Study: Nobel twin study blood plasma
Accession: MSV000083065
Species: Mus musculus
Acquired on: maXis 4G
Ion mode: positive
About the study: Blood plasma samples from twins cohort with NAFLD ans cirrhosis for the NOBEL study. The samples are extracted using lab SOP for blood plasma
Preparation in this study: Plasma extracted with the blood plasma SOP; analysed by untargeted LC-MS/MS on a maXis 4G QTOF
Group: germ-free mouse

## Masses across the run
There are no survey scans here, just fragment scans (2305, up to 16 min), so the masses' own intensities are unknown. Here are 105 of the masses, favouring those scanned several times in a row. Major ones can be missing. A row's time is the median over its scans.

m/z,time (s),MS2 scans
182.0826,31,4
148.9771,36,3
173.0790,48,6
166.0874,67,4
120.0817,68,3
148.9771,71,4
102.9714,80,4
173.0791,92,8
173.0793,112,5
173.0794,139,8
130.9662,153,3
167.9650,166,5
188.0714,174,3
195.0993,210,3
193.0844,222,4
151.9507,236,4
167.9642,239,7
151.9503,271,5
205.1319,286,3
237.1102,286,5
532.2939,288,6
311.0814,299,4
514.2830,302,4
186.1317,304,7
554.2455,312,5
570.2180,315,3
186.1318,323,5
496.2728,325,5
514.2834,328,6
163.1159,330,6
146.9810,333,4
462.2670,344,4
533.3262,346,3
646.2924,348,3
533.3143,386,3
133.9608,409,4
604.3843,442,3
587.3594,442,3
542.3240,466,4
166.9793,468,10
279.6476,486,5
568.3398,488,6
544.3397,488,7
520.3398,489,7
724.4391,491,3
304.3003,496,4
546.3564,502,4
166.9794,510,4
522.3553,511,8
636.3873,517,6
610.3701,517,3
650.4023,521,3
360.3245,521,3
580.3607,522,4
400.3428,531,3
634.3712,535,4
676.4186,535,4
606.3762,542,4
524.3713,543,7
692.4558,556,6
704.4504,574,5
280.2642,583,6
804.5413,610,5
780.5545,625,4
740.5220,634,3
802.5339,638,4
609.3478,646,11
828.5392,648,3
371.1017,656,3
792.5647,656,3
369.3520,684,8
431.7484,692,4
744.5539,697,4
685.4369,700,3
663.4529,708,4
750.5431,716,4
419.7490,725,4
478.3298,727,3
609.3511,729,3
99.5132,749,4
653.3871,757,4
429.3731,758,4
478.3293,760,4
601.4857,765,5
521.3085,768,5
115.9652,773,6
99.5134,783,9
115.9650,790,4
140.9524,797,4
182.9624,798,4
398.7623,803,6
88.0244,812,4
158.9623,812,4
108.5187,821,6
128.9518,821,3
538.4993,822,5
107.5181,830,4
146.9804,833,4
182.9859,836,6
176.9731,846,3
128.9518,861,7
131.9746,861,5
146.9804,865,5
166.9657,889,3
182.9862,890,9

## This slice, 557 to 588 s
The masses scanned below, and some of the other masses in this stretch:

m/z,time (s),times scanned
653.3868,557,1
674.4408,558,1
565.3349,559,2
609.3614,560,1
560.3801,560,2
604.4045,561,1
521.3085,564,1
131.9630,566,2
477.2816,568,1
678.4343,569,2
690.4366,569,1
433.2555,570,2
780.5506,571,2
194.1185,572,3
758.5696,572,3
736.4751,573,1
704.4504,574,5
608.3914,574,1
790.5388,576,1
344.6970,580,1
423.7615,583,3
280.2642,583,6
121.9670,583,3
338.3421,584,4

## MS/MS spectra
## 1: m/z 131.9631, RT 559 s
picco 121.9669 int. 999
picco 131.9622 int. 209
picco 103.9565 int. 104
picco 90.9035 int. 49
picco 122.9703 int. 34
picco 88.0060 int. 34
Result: Likely inorganic or metal-containing ion. Estimated probability 0.80.

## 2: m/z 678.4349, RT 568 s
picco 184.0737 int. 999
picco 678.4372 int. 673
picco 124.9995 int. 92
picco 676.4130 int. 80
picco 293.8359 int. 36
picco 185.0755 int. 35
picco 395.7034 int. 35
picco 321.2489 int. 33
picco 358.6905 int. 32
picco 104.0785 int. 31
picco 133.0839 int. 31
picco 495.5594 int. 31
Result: A weak lead: PS 28:1, C34H64NO10P, [M+H]+. Estimated probability 0.58.
Fragment ions: m/z 124.9995 C2H6O4P+; m/z 184.0737 C5H15NO4P+; m/z 678.4372 precursor

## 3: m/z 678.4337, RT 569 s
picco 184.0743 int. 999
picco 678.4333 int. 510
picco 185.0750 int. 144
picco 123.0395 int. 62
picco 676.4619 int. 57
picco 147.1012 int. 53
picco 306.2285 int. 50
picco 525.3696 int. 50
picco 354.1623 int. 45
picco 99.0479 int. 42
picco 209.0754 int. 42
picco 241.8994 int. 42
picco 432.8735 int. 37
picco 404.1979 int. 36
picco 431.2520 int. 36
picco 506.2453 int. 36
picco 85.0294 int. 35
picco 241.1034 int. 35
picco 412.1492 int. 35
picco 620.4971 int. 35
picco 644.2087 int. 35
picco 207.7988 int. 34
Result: Tentative composition C34H65NO10P+. A better scan would help confirm this.

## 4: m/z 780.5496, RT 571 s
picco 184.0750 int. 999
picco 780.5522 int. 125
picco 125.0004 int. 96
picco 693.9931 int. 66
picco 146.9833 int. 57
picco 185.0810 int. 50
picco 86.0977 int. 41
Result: Ion C44H79NO8P+, likely [M+H]+ of C44H78NO8P; structure open. Estimated probability 0.88. Likely class: Glycerophospholipids. A better scan would help confirm this.
Fragment ions: m/z 125.0004 C2H6O4P+; m/z 146.9833 C4H4O4P+; m/z 184.0750 C12H10NO+; m/z 780.5522 precursor

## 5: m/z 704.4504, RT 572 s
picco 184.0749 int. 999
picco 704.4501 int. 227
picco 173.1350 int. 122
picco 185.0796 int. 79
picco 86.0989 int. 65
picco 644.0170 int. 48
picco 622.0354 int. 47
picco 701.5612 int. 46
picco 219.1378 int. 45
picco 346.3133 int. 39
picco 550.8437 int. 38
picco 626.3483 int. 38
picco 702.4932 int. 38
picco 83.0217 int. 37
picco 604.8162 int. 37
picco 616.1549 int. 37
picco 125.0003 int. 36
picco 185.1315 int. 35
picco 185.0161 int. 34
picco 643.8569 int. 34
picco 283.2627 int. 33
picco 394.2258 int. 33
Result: Tentative composition C36H67NO10P+. Estimated probability 0.65. Likely class: Glycerophospholipids.
Fragment ions: m/z 184.0749 C12H10NO+; m/z 219.1378 C14H19O2+; m/z 704.4501 precursor

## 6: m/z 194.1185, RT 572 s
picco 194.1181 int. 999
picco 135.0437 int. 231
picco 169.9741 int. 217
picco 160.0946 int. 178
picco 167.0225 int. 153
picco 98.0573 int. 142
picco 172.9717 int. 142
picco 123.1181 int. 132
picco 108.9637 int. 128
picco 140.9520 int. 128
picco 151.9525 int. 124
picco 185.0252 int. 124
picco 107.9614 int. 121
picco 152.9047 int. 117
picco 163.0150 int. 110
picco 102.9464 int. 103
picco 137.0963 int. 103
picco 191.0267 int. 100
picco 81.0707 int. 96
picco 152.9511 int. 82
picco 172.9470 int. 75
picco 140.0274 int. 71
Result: Tentative composition C11H16NO2+. A better scan would help confirm this. Much of the strong signal is not assigned to this ion.

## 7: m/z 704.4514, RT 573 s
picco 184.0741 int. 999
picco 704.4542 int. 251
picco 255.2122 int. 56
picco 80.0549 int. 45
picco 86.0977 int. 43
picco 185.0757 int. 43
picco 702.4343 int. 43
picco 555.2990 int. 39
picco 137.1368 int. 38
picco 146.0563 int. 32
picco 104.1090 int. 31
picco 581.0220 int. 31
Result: A weak lead: PS 30:2, C36H66NO10P, [M+H]+. Estimated probability 0.62.
Fragment ions: m/z 184.0741 C5H15NO4P+; m/z 704.4542 precursor

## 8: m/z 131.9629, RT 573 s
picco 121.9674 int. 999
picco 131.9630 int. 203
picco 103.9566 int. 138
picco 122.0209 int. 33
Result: Likely inorganic or metal-containing ion. Estimated probability 0.80.

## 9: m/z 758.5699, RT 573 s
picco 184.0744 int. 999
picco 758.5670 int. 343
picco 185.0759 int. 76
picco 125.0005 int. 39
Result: Composition C42H81NO8P+; not identified further. A better scan would help confirm this.

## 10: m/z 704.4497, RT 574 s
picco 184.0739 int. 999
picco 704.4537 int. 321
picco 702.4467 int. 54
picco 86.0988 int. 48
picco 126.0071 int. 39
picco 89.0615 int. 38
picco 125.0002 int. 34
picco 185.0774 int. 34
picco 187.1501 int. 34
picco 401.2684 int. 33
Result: Likely the lipid PC 28:3;O2 (C36H66NO10P, [M+H]+). Estimated probability 0.75.
Fragment ions: m/z 184.0739 C5H15NO4P+

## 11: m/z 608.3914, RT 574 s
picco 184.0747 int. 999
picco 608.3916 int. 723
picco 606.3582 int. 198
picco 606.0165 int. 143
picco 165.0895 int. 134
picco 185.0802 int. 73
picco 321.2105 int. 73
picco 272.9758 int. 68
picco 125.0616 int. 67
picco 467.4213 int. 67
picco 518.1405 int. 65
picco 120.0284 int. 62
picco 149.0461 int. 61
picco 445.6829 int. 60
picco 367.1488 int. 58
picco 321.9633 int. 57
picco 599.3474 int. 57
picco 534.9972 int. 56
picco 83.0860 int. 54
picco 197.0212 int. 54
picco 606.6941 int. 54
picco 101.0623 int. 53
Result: Ion C30H59NO9P+, likely [M+H]+ of C30H58NO9P; structure open. Estimated probability 0.75. Likely class: Glycerophospholipids.
Fragment ions: m/z 83.0860 C6H11+; m/z 120.0284 C3H6NO4+; m/z 184.0747 C12H10NO+; m/z 197.0212 C5H10O6P+; m/z 608.3916 precursor

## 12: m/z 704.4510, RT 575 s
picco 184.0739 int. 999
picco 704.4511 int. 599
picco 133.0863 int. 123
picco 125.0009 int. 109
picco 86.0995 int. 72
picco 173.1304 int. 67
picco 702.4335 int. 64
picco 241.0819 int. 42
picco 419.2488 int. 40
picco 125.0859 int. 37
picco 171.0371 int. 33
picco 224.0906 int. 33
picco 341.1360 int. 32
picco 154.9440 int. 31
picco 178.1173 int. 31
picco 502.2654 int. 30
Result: Ion C36H67NO10P+, likely [M+H]+ of C36H66NO10P; structure open. Estimated probability 0.72. Likely class: Glycerophospholipids.
Fragment ions: m/z 184.0739 C5H15NO4P+; m/z 704.4511 precursor

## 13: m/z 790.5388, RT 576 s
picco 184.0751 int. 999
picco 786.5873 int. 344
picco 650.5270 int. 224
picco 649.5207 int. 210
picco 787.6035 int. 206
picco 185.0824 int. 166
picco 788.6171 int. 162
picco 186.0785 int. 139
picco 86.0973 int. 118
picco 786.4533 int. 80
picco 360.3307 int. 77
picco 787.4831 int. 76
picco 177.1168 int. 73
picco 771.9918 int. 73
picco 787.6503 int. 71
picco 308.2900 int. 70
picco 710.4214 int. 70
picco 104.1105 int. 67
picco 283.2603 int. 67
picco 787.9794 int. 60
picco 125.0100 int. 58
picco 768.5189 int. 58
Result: Composition C45H77NO8P+; not identified further. Estimated probability 0.97. Likely class: Glycerophospholipids.
Fragment ions: m/z 86.0973 C5H12N+; m/z 184.0751 C12H10NO+; m/z 649.5207 C43H69O4+; m/z 650.5270 C39H73NO4P+

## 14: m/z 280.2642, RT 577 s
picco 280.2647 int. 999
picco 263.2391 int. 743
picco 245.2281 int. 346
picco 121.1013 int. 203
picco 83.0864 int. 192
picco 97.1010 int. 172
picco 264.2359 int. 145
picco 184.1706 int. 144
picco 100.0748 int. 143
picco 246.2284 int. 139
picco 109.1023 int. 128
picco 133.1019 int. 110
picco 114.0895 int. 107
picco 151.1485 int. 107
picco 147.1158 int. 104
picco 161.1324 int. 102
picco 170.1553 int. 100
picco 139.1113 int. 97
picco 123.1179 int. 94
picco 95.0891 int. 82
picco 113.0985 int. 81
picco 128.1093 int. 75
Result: Tentative composition C18H34NO+.

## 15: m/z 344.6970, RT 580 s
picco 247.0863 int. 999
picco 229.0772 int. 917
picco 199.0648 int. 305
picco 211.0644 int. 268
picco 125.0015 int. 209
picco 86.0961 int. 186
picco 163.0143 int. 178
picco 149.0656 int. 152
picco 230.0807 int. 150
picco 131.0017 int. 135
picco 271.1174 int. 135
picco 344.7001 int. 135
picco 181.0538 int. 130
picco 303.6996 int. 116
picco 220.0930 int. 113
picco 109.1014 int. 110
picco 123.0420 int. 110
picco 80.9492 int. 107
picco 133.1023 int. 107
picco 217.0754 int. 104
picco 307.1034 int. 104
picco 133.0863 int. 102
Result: No formula scored well. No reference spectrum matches.

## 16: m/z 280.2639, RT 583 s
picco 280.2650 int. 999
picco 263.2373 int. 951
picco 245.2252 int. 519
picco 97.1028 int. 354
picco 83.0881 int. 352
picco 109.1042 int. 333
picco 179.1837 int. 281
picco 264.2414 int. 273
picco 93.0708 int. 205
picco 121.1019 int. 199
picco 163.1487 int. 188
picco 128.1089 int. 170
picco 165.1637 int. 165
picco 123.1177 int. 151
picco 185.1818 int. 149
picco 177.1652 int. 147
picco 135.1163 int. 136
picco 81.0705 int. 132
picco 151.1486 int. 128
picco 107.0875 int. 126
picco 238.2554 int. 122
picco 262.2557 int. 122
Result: Composition C18H34NO+; not identified further. Estimated probability 0.99.
Fragment ions: m/z 81.0705 C6H9+; m/z 93.0708 C7H9+; m/z 121.1019 C9H13+; m/z 123.1177 C9H15+; m/z 135.1163 C10H15+; m/z 151.1486 C11H19+; m/z 163.1487 C12H19+; m/z 165.1637 C12H21+; m/z 245.2252 C18H29+; m/z 263.2373 C18H31O+; m/z 280.2650 precursor

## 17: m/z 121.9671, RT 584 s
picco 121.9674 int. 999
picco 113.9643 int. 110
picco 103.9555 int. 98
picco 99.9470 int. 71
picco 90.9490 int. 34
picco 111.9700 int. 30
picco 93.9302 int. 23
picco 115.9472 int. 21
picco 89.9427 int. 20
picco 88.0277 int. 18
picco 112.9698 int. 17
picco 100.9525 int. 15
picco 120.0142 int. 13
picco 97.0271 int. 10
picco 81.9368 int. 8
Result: Likely inorganic or metal-containing ion. Estimated probability 0.80.

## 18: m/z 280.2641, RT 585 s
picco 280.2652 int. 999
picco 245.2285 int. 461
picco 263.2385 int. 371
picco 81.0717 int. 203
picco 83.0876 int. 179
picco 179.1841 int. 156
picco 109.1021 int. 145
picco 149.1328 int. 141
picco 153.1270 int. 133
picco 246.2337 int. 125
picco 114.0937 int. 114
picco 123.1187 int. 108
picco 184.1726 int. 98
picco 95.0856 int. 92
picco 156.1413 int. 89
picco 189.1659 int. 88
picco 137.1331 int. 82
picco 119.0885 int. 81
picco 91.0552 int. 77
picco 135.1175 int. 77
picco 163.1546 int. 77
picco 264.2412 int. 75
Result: Tentative composition C18H34NO+.

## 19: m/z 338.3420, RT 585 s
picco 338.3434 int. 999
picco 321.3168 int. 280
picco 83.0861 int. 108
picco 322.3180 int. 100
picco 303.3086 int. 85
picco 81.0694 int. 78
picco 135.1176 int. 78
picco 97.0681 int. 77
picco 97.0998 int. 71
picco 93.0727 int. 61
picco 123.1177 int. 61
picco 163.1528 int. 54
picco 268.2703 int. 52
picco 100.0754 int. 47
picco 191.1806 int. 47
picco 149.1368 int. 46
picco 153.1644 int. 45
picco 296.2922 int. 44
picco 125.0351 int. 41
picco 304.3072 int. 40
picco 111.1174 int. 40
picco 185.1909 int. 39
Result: A weak lead: FA 22:1 amide, C22H43NO, [M+H]+.

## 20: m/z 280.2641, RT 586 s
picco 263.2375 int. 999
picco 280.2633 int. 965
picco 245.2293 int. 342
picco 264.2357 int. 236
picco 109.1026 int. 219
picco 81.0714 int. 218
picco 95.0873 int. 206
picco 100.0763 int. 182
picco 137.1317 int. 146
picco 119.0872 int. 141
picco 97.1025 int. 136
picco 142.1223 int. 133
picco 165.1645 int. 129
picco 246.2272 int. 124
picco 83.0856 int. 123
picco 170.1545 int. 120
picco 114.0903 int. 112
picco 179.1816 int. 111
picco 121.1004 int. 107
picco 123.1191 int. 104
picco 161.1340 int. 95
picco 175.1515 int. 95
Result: A weak lead: FA 18:2 amide, C18H33NO, [M+H]+.

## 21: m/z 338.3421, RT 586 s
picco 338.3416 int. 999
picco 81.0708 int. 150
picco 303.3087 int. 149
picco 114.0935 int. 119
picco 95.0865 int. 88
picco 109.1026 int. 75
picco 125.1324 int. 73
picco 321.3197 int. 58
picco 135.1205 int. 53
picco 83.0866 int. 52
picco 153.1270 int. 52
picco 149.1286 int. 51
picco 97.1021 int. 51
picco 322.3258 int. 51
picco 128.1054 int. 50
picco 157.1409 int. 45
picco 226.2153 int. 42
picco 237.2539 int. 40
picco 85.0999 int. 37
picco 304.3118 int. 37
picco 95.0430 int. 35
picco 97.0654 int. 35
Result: Composition C22H44NO+; not identified further.

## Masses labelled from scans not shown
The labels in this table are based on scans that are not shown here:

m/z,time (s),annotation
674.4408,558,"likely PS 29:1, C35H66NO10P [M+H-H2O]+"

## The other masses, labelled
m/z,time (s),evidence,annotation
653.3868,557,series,"likely an ethoxylated polymer, in a series with steps of C2H4O"
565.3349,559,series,"likely an ethoxylated polymer, in a series with steps of C2H4O"
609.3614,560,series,"likely an ethoxylated polymer, in a series with steps of C2H4O"
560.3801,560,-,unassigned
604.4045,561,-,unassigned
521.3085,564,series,"likely an ethoxylated polymer, in a series with steps of C2H4O"
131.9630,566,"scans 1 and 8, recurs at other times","probably an inorganic or metal-containing ion (perhaps background, or a peak's tail)"
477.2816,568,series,"likely an ethoxylated polymer, in a series with steps of C2H4O"
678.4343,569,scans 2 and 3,"tentatively PS 28:1, C34H64NO10P [M+H]+"
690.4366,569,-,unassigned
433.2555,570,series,"likely an ethoxylated polymer, in a series with steps of C2H4O"
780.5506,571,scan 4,probably C44H78NO8P [M+H]+
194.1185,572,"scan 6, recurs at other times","tentatively C11H16NO2+ (the spectrum may be mixed) (perhaps background, or a peak's tail)"
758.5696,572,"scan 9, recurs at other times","probably C42H81NO8P+ (perhaps background, or a peak's tail)"
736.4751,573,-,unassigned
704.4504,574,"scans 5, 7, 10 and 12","likely PC 28:3;O2, C36H66NO10P [M+H]+"
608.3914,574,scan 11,probably C30H58NO9P [M+H]+
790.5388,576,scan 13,C45H77NO8P+
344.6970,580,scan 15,unassigned
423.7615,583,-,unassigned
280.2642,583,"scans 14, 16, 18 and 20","tentatively FA 18:2 amide, C18H33NO [M+H]+"
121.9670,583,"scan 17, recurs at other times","probably an inorganic or metal-containing ion (perhaps background, or a peak's tail)"
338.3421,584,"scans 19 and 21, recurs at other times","tentatively FA 22:1 amide, C22H43NO [M+H]+, usually a lab contaminant (perhaps background, or a peak's tail)"